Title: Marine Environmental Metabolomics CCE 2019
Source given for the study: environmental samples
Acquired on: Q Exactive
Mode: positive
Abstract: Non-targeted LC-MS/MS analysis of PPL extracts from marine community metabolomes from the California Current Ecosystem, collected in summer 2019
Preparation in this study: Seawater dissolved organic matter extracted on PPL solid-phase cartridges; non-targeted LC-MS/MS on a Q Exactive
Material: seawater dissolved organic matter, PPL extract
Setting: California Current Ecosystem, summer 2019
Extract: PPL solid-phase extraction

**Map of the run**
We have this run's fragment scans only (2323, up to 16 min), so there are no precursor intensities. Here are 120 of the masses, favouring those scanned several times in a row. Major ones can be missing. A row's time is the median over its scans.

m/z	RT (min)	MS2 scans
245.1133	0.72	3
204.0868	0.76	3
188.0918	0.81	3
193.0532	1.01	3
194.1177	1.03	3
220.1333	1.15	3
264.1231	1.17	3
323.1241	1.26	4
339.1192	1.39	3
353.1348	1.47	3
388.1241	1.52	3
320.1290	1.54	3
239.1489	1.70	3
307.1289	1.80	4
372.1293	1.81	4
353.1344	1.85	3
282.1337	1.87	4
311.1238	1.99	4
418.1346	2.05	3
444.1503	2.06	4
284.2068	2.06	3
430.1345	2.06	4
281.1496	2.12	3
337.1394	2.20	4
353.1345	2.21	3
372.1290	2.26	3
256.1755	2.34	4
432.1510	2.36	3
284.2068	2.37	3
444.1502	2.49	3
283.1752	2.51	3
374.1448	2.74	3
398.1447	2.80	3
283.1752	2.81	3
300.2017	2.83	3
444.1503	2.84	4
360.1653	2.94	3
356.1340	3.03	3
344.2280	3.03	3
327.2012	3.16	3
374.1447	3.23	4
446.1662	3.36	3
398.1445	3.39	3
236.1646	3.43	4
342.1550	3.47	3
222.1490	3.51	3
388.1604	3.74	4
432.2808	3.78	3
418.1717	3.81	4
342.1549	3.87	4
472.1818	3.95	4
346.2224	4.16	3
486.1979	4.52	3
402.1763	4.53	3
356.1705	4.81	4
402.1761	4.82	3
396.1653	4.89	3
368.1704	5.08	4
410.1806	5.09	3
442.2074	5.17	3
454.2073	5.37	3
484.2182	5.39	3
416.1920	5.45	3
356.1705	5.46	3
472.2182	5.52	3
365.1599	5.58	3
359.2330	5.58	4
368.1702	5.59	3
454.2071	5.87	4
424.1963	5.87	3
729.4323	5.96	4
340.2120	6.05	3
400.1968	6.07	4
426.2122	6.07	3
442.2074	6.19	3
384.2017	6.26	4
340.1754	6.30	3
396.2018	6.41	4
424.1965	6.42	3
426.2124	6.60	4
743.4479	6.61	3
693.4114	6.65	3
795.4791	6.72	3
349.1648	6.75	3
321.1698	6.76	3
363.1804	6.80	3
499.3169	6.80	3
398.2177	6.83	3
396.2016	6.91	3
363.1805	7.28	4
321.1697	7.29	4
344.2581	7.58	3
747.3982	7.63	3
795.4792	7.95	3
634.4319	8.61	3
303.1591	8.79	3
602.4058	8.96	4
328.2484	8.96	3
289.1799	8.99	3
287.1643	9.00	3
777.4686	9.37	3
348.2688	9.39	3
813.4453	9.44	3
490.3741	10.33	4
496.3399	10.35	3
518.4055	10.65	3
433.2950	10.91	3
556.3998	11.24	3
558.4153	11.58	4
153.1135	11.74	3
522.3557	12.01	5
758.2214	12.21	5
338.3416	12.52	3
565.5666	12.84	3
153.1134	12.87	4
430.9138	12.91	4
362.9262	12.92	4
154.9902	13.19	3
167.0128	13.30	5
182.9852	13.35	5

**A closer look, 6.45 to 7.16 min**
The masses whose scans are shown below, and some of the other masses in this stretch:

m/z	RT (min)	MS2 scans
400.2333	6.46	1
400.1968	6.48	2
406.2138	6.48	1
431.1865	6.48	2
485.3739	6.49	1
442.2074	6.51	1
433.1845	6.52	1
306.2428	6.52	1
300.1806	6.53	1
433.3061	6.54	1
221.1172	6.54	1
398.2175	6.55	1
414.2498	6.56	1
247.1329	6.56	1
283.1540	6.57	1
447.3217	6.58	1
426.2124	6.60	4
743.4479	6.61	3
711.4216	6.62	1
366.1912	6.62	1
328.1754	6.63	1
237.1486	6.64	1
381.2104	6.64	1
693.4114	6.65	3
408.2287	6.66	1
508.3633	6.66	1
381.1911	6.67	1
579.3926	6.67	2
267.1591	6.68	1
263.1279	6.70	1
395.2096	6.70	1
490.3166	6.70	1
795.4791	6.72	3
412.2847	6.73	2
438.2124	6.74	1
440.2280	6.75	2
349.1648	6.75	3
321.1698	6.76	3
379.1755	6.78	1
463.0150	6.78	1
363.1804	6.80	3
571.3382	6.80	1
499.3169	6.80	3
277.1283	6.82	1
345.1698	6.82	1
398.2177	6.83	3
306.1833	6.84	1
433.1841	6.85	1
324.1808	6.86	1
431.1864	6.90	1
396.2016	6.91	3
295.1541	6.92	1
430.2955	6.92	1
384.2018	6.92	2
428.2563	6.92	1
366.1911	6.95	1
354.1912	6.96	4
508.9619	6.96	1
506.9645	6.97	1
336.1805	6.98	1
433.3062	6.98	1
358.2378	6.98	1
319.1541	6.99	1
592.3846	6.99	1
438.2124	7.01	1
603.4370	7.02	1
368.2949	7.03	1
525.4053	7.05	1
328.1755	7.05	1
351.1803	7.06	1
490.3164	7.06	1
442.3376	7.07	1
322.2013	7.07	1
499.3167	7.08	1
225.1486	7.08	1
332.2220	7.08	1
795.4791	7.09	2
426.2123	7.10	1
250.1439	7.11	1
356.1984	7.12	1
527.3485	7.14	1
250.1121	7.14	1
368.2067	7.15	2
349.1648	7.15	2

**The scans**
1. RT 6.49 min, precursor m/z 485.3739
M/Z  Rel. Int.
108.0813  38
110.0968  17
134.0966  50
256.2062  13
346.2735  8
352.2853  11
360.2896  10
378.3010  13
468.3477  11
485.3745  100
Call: Likely formula C30H48N2O3 ([M+H]+, ion C30H49N2O3+). Confidence 0.85.
Annotated peaks: m/z 485.3745 precursor; m/z 468.3477 C30H46NO3+ (NH3 lost); m/z 378.3010 C23H40NO3+; m/z 360.2896 C23H38NO2+; m/z 352.2853 C21H38NO3+; m/z 256.2062 C18H26N+; m/z 134.0966 C9H12N+; m/z 110.0968 C7H12N+; m/z 108.0813 C7H10N+

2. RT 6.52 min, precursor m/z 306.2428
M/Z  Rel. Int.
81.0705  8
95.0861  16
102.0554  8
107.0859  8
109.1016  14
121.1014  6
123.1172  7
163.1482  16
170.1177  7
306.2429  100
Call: Ion formula C19H32NO2+; adduct and structure open. Confidence 0.99.
Annotated peaks: m/z 306.2429 precursor; m/z 170.1177 C9H16NO2+; m/z 163.1482 C12H19+; m/z 123.1172 C9H15+; m/z 121.1014 C9H13+; m/z 109.1016 C8H13+; m/z 107.0859 C8H11+; m/z 102.0554 C4H8NO2+; m/z 95.0861 C7H11+; m/z 81.0705 C6H9+

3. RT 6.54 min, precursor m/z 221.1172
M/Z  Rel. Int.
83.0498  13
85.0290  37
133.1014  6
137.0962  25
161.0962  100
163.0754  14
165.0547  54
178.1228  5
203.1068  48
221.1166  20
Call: Ion formula C13H17O3+; adduct and structure open. Confidence 1.00.
Annotated peaks: m/z 221.1166 precursor; m/z 203.1068 C13H15O2+ (H2O lost); m/z 165.0547 C9H9O3+ (C4H8 lost); m/z 163.0754 C10H11O2+ (C3H6O lost); m/z 161.0962 C11H13O+ (C2H4O2 lost); m/z 137.0962 C9H13O+ (C4H4O2 lost); m/z 85.0290 C4H5O2+; m/z 83.0498 C5H7O+

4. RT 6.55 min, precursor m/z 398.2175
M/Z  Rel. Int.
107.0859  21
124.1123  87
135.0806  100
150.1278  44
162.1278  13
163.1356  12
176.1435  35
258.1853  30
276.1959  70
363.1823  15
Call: Tentative composition C20H32NO7+. Confidence 0.82.
Annotated peaks: m/z 363.1823 C20H27O6+ (H2O + NH3 lost); m/z 276.1959 C17H26NO2+; m/z 258.1853 C17H24NO+; m/z 176.1435 C12H18N+; m/z 163.1356 C11H17N+•; m/z 162.1278 C11H16N+; m/z 150.1278 C10H16N+; m/z 135.0806 C9H11O+; m/z 107.0859 C8H11+

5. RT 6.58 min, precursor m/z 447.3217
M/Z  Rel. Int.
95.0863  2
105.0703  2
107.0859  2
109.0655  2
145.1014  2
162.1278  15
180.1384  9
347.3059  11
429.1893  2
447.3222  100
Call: Tentative composition C26H43N2O4+. Confidence 0.79.
Annotated peaks: m/z 447.3222 precursor; m/z 347.3059 C22H39N2O+; m/z 180.1384 C11H18NO+; m/z 162.1278 C11H16N+; m/z 109.0655 C7H9O+; m/z 107.0859 C8H11+; m/z 105.0703 C8H9+; m/z 95.0863 C7H11+

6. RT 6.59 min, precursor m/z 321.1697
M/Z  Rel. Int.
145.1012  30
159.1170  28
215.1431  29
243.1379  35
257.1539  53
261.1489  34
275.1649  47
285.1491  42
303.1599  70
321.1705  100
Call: Likely formula C18H24O5 ([M+H]+, ion C18H25O5+). Confidence 0.88.
Annotated peaks: m/z 321.1705 precursor; m/z 303.1599 C18H23O4+ (H2O lost); m/z 285.1491 C18H21O3+ (2 H2O lost); m/z 275.1649 C17H23O3+ (CH2O2 lost); m/z 261.1489 C16H21O3+ (C2H4O2 lost); m/z 257.1539 C17H21O2+ (CH2O2 + H2O lost); m/z 243.1379 C16H19O2+ (C2H6O3 lost); m/z 215.1431 C15H19O+; m/z 159.1170 C12H15+

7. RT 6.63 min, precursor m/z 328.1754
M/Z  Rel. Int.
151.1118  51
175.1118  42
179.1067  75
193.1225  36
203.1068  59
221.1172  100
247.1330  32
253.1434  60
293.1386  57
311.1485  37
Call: Ion formula C16H26NO6+; adduct and structure open. Confidence 0.99.
Annotated peaks: m/z 293.1386 C16H21O5+ (H2O + NH3 lost); m/z 253.1434 C14H21O4+ (C2H5NO2 lost); m/z 247.1330 C15H19O3+; m/z 221.1172 C13H17O3+; m/z 203.1068 C13H15O2+; m/z 193.1225 C12H17O2+; m/z 179.1067 C11H15O2+; m/z 175.1118 C12H15O+; m/z 151.1118 C10H15O+

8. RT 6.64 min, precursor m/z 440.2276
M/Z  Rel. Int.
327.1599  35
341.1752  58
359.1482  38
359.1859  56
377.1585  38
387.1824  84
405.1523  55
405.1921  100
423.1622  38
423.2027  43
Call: Likely formula C22H30O8 ([M+NH4]+, ion C22H34NO8+). Confidence 0.96.
Annotated peaks: m/z 423.2027 C22H31O8+ (NH3 lost); m/z 405.1921 C22H29O7+ (H2O + NH3 lost); m/z 387.1824 C22H27O6+ (2 H2O + NH3 lost); m/z 359.1859 C21H27O5+; m/z 341.1752 C21H25O4+; m/z 327.1599 C20H23O4+

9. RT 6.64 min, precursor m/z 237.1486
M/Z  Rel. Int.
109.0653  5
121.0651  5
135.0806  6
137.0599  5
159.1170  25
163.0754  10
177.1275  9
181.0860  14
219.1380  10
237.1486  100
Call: Likely formula C14H20O3 ([M+H]+, ion C14H21O3+). Confidence 0.90.
Annotated peaks: m/z 237.1486 precursor; m/z 219.1380 C14H19O2+ (H2O lost); m/z 181.0860 C10H13O3+ (C4H8 lost); m/z 177.1275 C12H17O+ (C2H4O2 lost); m/z 163.0754 C10H11O2+ (C4H10O lost); m/z 159.1170 C12H15+ (C2H6O3 lost); m/z 137.0599 C8H9O2+; m/z 135.0806 C9H11O+; m/z 121.0651 C8H9O+; m/z 109.0653 C7H9O+

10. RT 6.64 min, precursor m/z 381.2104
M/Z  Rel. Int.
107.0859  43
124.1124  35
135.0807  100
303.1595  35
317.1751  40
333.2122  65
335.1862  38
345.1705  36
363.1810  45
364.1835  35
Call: Tentative composition C20H30NO6+. The selected precursor is its M+1 isotope peak. Confidence 0.73.

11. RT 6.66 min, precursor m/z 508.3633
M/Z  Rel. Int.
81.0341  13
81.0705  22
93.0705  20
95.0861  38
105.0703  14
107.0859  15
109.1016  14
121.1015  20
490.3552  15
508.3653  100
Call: Ion formula C29H50NO6+; adduct and structure open. Confidence 0.99.
Annotated peaks: m/z 508.3653 precursor; m/z 490.3552 C29H48NO5+ (H2O lost); m/z 121.1015 C9H13+; m/z 109.1016 C8H13+; m/z 107.0859 C8H11+; m/z 105.0703 C8H9+; m/z 95.0861 C7H11+; m/z 93.0705 C7H9+; m/z 81.0705 C6H9+; m/z 81.0341 C5H5O+

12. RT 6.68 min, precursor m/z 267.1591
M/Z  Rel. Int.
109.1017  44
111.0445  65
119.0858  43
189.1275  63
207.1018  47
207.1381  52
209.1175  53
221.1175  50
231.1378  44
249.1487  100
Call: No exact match. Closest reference: parthenolide, C=C1C(=O)OC2C1CCC(C)=CCCC1(C)OC21 ([M+H]+ 249.1485), shifted by +18.0106 (+H2O). Ion formula C15H23O4+. The link is tentative.
Annotated peaks: m/z 249.1487 C15H21O3+ (H2O lost); m/z 231.1378 C15H19O2+ (2 H2O lost); m/z 221.1175 C13H17O3+ (C2H6O lost); m/z 209.1175 C12H17O3+ (C3H6O lost); m/z 207.1381 C13H19O2+ (C2H4O2 lost); m/z 207.1018 C12H15O3+ (C3H8O lost); m/z 189.1275 C13H17O+ (C2H6O3 lost); m/z 119.0858 C9H11+; m/z 109.1017 C8H13+

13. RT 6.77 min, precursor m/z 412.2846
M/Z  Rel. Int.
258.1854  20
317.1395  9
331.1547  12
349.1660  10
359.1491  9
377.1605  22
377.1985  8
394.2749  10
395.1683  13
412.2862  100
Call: Precursor loses H2O to 394.2749.

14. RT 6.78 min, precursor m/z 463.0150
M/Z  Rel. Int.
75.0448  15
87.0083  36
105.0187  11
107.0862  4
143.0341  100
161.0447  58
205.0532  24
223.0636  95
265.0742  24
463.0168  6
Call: Ranked ion formulas (unconfirmed): C11H17N2O14P2+, score 0.63. If right, neutral C11H16N2O14P2, [M+H]+. Under C11H17N2O14P2+: peaks explained: 161.0447 C6H9O5+, 143.0341 C6H7O4+, 107.0862 C8H11+, 105.0187 C3H5O4+, 87.0083 C3H3O3+, 75.0448 C3H7O2+.

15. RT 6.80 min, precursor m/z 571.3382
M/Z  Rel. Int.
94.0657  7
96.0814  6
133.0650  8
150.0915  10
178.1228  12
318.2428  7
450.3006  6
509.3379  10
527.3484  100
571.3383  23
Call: Likely formula C32H46N2O7 ([M+H]+, ion C32H47N2O7+). Confidence 0.90.
Annotated peaks: m/z 571.3383 precursor; m/z 527.3484 C31H47N2O5+ (CO2 lost); m/z 509.3379 C31H45N2O4+ (CH2O3 lost); m/z 450.3006 C29H40NO3+; m/z 318.2428 C20H32NO2+; m/z 178.1228 C11H16NO+; m/z 150.0915 C9H12NO+; m/z 133.0650 C9H9O+; m/z 96.0814 C6H10N+; m/z 94.0657 C6H8N+

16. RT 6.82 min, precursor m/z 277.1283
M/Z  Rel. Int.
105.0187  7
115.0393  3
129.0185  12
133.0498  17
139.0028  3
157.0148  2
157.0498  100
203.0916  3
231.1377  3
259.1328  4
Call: C12H20O7, seen as [M+H]+. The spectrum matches Triethyl citrate, CCOC(=O)CC(O)(CC(=O)OCC)C(=O)OCC (MSI level 2).
Annotated peaks: m/z 203.0916 C9H15O5+ (C3H6O2 lost); m/z 157.0498 C7H9O4+; m/z 133.0498 C5H9O4+; m/z 129.0185 C5H5O4+; m/z 115.0393 C5H7O3+; m/z 105.0187 C3H5O4+

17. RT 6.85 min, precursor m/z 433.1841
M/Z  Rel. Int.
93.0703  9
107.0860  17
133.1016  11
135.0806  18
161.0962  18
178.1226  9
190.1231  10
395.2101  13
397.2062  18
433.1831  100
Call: Likely formula C21H30O8 ([M+Na]+, ion C21H30NaO8+). This ion alone may not settle the call. Confidence 0.89.
Annotated peaks: m/z 433.1831 precursor; m/z 161.0962 C11H13O+; m/z 135.0806 C9H11O+; m/z 107.0860 C8H11+; m/z 93.0703 C7H9+

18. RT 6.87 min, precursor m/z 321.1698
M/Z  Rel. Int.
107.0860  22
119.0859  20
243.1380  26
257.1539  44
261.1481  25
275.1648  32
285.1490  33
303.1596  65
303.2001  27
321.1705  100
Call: Ion formula C18H25O5+; adduct and structure open. Confidence 1.00.
Annotated peaks: m/z 321.1705 precursor; m/z 303.1596 C18H23O4+ (H2O lost); m/z 285.1490 C18H21O3+ (2 H2O lost); m/z 275.1648 C17H23O3+ (CH2O2 lost); m/z 257.1539 C17H21O2+ (CH2O2 + H2O lost); m/z 243.1380 C16H19O2+ (C2H6O3 lost); m/z 119.0859 C9H11+; m/z 107.0860 C8H11+

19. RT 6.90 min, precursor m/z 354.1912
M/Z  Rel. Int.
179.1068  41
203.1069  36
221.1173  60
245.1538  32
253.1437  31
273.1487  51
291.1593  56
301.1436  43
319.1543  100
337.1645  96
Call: Ion formula C18H28NO6+; adduct and structure open. Confidence 1.00.
Annotated peaks: m/z 337.1645 C18H25O6+ (NH3 lost); m/z 319.1543 C18H23O5+ (H2O + NH3 lost); m/z 301.1436 C18H21O4+ (2 H2O + NH3 lost); m/z 291.1593 C17H23O4+ (CH5NO2 lost); m/z 273.1487 C17H21O3+; m/z 253.1437 C14H21O4+; m/z 245.1538 C16H21O2+; m/z 221.1173 C13H17O3+; m/z 203.1069 C13H15O2+; m/z 179.1068 C11H15O2+

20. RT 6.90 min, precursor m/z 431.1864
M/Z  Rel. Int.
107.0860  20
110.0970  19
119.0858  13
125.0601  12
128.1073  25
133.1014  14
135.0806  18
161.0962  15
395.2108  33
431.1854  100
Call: Precursor loses HCl to 395.2108. Fragments with one fitting formula: 135.0806 C9H11O+, 128.1073 C7H14NO+, 125.0601 C7H9O2+, 119.0858 C9H11+, 110.0970 C7H12N+, 107.0860 C8H11+.

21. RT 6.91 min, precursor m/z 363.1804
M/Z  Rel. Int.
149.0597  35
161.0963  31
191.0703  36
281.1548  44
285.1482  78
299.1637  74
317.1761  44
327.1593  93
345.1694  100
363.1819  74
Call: Ion formula C20H27O6+; adduct and structure open. Confidence 1.00.
Annotated peaks: m/z 363.1819 precursor; m/z 345.1694 C20H25O5+ (H2O lost); m/z 327.1593 C20H23O4+ (2 H2O lost); m/z 317.1761 C19H25O4+ (CH2O2 lost); m/z 281.1548 C19H21O2+; m/z 191.0703 C11H11O3+; m/z 161.0963 C11H13O+; m/z 149.0597 C9H9O2+

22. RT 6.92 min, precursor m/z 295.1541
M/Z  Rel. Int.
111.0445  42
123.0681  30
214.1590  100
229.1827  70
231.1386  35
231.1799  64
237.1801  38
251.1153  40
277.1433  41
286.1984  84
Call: Tentative composition C16H23O5+. Confidence 0.65.
Annotated peaks: m/z 277.1433 C16H21O4+ (H2O lost); m/z 231.1386 C15H19O2+ (CH2O2 + H2O lost); m/z 111.0445 C6H7O2+

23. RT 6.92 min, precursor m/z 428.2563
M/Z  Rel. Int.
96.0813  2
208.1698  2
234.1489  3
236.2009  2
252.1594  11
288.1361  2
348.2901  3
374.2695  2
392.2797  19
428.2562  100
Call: Precursor loses HCl to 392.2797, HPO3 to 348.2901. Fragments with one fitting formula: 96.0813 C6H10N+.

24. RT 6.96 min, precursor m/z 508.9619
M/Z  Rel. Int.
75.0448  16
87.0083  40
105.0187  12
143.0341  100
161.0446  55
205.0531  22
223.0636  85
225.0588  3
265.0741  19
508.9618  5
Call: Fragments with one fitting formula: 143.0341 C6H7O4+, 105.0187 C3H5O4+, 87.0083 C3H3O3+, 75.0448 C3H7O2+.

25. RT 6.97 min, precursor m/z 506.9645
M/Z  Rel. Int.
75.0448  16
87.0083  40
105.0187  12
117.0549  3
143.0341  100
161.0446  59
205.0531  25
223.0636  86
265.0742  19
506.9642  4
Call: Fragments with one fitting formula: 161.0446 C6H9O5+, 143.0341 C6H7O4+, 105.0187 C3H5O4+, 87.0083 C3H3O3+.

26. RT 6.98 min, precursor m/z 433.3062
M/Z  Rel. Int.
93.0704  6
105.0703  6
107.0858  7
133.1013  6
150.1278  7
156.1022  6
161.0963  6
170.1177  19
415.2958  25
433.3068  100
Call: Ion formula C25H41N2O4+; adduct and structure open. Confidence 0.99.
Annotated peaks: m/z 433.3068 precursor; m/z 415.2958 C25H39N2O3+ (H2O lost); m/z 170.1177 C9H16NO2+; m/z 161.0963 C11H13O+; m/z 156.1022 C8H14NO2+; m/z 150.1278 C10H16N+; m/z 107.0858 C8H11+; m/z 105.0703 C8H9+; m/z 93.0704 C7H9+

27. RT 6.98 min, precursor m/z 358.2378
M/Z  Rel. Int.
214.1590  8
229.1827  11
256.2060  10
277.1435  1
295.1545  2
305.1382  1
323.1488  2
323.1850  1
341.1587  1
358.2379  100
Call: Tentative composition C22H32NO3+. Confidence 0.64.
Annotated peaks: m/z 358.2379 precursor; m/z 256.2060 C18H26N+; m/z 229.1827 C16H23N+•; m/z 214.1590 C15H20N+

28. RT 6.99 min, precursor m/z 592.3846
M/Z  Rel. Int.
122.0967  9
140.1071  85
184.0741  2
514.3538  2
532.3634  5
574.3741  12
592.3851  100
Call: Ion formula C33H54NO8+; adduct and structure open. Confidence 0.91.
Annotated peaks: m/z 592.3851 precursor; m/z 574.3741 C33H52NO7+ (H2O lost); m/z 532.3634 C31H50NO6+ (C2H4O2 lost); m/z 140.1071 C8H14NO+; m/z 122.0967 C8H12N+

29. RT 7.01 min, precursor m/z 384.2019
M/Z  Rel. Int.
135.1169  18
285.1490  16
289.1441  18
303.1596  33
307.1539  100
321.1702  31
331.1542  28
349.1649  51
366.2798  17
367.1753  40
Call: Likely formula C19H26O7 ([M+NH4]+, ion C19H30NO7+). Confidence 0.95.
Annotated peaks: m/z 367.1753 C19H27O7+ (NH3 lost); m/z 349.1649 C19H25O6+ (H2O + NH3 lost); m/z 331.1542 C19H23O5+ (2 H2O + NH3 lost); m/z 321.1702 C18H25O5+ (CH5NO2 lost); m/z 307.1539 C17H23O5+ (C2H7NO2 lost); m/z 303.1596 C18H23O4+; m/z 289.1441 C17H21O4+; m/z 285.1490 C18H21O3+; m/z 135.1169 C10H15+

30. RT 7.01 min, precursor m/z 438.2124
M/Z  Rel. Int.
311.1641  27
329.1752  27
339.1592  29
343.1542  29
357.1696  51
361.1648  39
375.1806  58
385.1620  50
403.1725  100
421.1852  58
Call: Likely formula C22H28O8 ([M+NH4]+, ion C22H32NO8+). Confidence 0.97.
Annotated peaks: m/z 375.1806 C21H27O6+ (CH5NO2 lost); m/z 361.1648 C20H25O6+ (C2H7NO2 lost); m/z 357.1696 C21H25O5+; m/z 343.1542 C20H23O5+; m/z 339.1592 C21H23O4+; m/z 329.1752 C20H25O4+; m/z 311.1641 C20H23O3+

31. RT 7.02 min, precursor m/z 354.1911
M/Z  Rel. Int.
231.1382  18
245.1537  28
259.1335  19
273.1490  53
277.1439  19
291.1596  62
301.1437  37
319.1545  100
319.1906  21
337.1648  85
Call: Likely formula C18H24O6 ([M+NH4]+, ion C18H28NO6+). Confidence 0.98.
Annotated peaks: m/z 337.1648 C18H25O6+ (NH3 lost); m/z 319.1545 C18H23O5+ (H2O + NH3 lost); m/z 301.1437 C18H21O4+ (2 H2O + NH3 lost); m/z 291.1596 C17H23O4+ (CH5NO2 lost); m/z 277.1439 C16H21O4+ (C2H7NO2 lost); m/z 273.1490 C17H21O3+; m/z 259.1335 C16H19O3+; m/z 245.1537 C16H21O2+; m/z 231.1382 C15H19O2+

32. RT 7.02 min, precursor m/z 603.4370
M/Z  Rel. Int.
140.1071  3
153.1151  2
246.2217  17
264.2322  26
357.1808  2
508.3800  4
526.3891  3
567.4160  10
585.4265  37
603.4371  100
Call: Ion formula C35H59N2O6+; adduct and structure open. Confidence 0.98.
Annotated peaks: m/z 603.4371 precursor; m/z 585.4265 C35H57N2O5+ (H2O lost); m/z 567.4160 C35H55N2O4+ (2 H2O lost); m/z 526.3891 C33H52NO4+ (C2H7NO2 lost); m/z 508.3800 C33H50NO3+; m/z 264.2322 C17H30NO+; m/z 246.2217 C17H28N+; m/z 140.1071 C8H14NO+

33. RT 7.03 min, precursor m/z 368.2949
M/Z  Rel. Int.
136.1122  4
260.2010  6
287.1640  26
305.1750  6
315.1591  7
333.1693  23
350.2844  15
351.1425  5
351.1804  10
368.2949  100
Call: Precursor loses H2O to 350.2844. Fragments with one fitting formula: 136.1122 C9H14N+.

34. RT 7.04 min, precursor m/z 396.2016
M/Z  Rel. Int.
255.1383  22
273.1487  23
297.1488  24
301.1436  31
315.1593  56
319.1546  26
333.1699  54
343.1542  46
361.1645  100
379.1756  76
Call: Likely formula C20H26O7 ([M+NH4]+, ion C20H30NO7+). Confidence 0.97.
Annotated peaks: m/z 379.1756 C20H27O7+ (NH3 lost); m/z 361.1645 C20H25O6+ (H2O + NH3 lost); m/z 343.1542 C20H23O5+ (2 H2O + NH3 lost); m/z 333.1699 C19H25O5+ (CH5NO2 lost); m/z 319.1546 C18H23O5+ (C2H7NO2 lost); m/z 315.1593 C19H23O4+; m/z 301.1436 C18H21O4+; m/z 297.1488 C19H21O3+; m/z 273.1487 C17H21O3+; m/z 255.1383 C17H19O2+

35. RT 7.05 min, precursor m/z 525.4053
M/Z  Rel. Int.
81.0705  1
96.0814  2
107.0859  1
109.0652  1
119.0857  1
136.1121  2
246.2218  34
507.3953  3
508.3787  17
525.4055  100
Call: Ion formula C33H53N2O3+; adduct and structure open. Confidence 1.00.
Annotated peaks: m/z 525.4055 precursor; m/z 508.3787 C33H50NO3+ (NH3 lost); m/z 507.3953 C33H51N2O2+ (H2O lost); m/z 246.2218 C17H28N+; m/z 136.1121 C9H14N+; m/z 109.0652 C7H9O+; m/z 107.0859 C8H11+; m/z 96.0814 C6H10N+

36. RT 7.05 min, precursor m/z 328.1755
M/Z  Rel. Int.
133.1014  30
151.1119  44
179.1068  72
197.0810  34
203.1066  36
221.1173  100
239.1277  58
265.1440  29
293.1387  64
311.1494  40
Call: Ion formula C16H26NO6+; adduct and structure open. Confidence 0.99.
Annotated peaks: m/z 311.1494 C16H23O6+ (NH3 lost); m/z 293.1387 C16H21O5+ (H2O + NH3 lost); m/z 265.1440 C15H21O4+ (CH5NO2 lost); m/z 239.1277 C13H19O4+ (C3H7NO2 lost); m/z 221.1173 C13H17O3+; m/z 203.1066 C13H15O2+; m/z 197.0810 C10H13O4+; m/z 179.1068 C11H15O2+; m/z 151.1119 C10H15O+

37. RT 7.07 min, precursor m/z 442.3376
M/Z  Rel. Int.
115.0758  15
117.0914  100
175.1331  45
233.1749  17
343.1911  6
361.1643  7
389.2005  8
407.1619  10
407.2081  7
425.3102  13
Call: Likely PPG (7), CC(O)COC(C)COC(C)COC(C)COC(C)COC(C)COC(C)CO (C21H44O8, [M+NH4]+). Confidence 0.71.
Possible structures for C21H44O8 [M+NH4]+ (probability): PPG (7), CC(O)COC(C)COC(C)COC(C)COC(C)COC(C)COC(C)CO 71%; CC(O)COCC(C)OCC(C)OCC(C)OCC(C)OCC(C)OCC(C)O 4%; none of these 25%
Annotated peaks: m/z 233.1749 C12H25O4+; m/z 175.1331 C9H19O3+; m/z 117.0914 C6H13O2+; m/z 115.0758 C6H11O2+

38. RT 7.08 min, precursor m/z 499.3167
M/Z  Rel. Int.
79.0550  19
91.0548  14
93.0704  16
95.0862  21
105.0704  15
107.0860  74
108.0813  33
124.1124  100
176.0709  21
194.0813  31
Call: Tentative composition C29H43N2O5+. Confidence 0.82.
Annotated peaks: m/z 194.0813 C10H12NO3+; m/z 176.0709 C10H10NO2+; m/z 124.1124 C8H14N+; m/z 108.0813 C7H10N+; m/z 107.0860 C8H11+; m/z 105.0704 C8H9+; m/z 95.0862 C7H11+; m/z 93.0704 C7H9+; m/z 91.0548 C7H7+; m/z 79.0550 C6H7+

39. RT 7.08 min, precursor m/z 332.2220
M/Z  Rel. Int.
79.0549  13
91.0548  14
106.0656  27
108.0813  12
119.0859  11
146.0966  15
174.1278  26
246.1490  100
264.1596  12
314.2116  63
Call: Ion formula C20H30NO3+; adduct and structure open. Confidence 1.00.
Annotated peaks: m/z 314.2116 C20H28NO2+ (H2O lost); m/z 264.1596 C15H22NO3+ (C5H8 lost); m/z 246.1490 C15H20NO2+ (C5H10O lost); m/z 174.1278 C12H16N+; m/z 146.0966 C10H12N+; m/z 119.0859 C9H11+; m/z 108.0813 C7H10N+; m/z 106.0656 C7H8N+; m/z 91.0548 C7H7+; m/z 79.0549 C6H7+

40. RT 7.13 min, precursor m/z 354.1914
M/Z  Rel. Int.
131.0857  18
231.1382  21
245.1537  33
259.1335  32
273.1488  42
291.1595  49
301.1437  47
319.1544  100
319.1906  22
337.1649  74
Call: Likely formula C18H24O6 ([M+NH4]+, ion C18H28NO6+). Confidence 0.98.
Annotated peaks: m/z 337.1649 C18H25O6+ (NH3 lost); m/z 319.1544 C18H23O5+ (H2O + NH3 lost); m/z 301.1437 C18H21O4+ (2 H2O + NH3 lost); m/z 291.1595 C17H23O4+ (CH5NO2 lost); m/z 273.1488 C17H21O3+; m/z 259.1335 C16H19O3+; m/z 245.1537 C16H21O2+; m/z 231.1382 C15H19O2+; m/z 131.0857 C10H11+

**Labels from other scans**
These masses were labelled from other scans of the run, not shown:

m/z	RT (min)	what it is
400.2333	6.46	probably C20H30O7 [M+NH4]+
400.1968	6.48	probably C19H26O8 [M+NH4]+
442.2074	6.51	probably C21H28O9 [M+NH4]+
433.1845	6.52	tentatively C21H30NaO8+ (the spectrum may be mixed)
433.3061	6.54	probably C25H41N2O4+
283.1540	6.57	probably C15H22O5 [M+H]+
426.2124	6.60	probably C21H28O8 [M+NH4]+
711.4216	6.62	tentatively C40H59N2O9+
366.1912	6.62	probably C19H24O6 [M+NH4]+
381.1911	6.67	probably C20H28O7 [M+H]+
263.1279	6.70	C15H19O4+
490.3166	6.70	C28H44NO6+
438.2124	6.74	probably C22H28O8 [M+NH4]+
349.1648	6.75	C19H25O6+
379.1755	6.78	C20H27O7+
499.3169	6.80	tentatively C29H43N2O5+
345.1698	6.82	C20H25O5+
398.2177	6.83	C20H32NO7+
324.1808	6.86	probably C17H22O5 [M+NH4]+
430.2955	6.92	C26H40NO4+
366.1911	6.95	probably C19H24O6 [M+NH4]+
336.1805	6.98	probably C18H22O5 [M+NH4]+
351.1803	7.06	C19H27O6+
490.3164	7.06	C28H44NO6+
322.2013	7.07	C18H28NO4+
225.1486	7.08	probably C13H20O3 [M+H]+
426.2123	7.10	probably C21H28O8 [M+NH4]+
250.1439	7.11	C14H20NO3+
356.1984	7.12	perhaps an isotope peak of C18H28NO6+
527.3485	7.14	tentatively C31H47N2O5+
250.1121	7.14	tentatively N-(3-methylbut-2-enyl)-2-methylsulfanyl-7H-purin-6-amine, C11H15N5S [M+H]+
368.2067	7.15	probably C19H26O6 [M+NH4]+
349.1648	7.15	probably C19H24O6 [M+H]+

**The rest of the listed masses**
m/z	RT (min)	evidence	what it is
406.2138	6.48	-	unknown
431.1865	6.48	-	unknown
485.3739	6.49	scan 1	probably C30H48N2O3 [M+H]+
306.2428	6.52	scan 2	C19H32NO2+
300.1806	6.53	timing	probably [M+NH4]+ of the molecule that gives 283.1540 (C15H22O5)
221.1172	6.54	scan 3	C13H17O3+
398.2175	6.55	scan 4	tentatively C20H32NO7+
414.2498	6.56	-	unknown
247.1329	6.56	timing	probably [M+H-2H2O]+ of the molecule that gives 283.1540 (C15H22O5)
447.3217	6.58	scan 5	tentatively C26H43N2O4+
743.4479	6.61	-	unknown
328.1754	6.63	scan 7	C16H26NO6+
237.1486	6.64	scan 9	probably C14H20O3 [M+H]+
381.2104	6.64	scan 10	perhaps an isotope peak of C20H30NO6+
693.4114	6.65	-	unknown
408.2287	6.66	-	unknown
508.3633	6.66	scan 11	C29H50NO6+
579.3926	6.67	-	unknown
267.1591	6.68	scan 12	C15H23O4+
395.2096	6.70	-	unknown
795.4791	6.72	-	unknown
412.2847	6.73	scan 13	unknown
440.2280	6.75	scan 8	probably C22H30O8 [M+NH4]+
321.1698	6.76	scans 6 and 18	probably C18H24O5 [M+H]+
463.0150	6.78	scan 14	unknown
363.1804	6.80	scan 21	C20H27O6+
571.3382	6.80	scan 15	probably C32H46N2O7 [M+H]+
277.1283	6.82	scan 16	putatively Triethyl citrate, C12H20O7 [M+H]+, usually a lab contaminant
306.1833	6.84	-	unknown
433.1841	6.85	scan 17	probably C21H30O8 [M+Na]+
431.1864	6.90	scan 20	unknown
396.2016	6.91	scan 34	probably C20H26O7 [M+NH4]+
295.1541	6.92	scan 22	tentatively C16H23O5+
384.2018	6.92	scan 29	probably C19H26O7 [M+NH4]+
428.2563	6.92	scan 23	unknown
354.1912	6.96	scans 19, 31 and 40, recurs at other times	probably C18H24O6 [M+NH4]+ (perhaps background, or a peak's tail)
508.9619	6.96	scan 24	unknown
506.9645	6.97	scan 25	unknown
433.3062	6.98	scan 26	C25H41N2O4+
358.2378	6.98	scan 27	tentatively C22H32NO3+
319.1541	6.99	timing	probably [M+H]+ of the molecule that gives 336.1805 (C18H22O5)
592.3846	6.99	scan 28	C33H54NO8+
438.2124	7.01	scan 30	probably C22H28O8 [M+NH4]+
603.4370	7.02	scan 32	C35H59N2O6+
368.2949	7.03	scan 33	unknown
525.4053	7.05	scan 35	C33H53N2O3+
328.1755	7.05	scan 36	C16H26NO6+
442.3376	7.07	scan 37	likely PPG (7), C21H44O8 [M+NH4]+, usually a lab contaminant
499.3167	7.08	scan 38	tentatively C29H43N2O5+
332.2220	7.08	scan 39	C20H30NO3+
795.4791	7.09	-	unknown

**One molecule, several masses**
- At 6.57 min, 3 masses probably come from one molecule, C15H22O5: 283.1540 [M+H]+, 300.1806 [M+NH4]+ and 247.1329 [M+H-2H2O]+.
- At 6.98 min, 2 masses probably come from one molecule, C18H22O5: 336.1805 [M+NH4]+ and 319.1541 [M+H]+.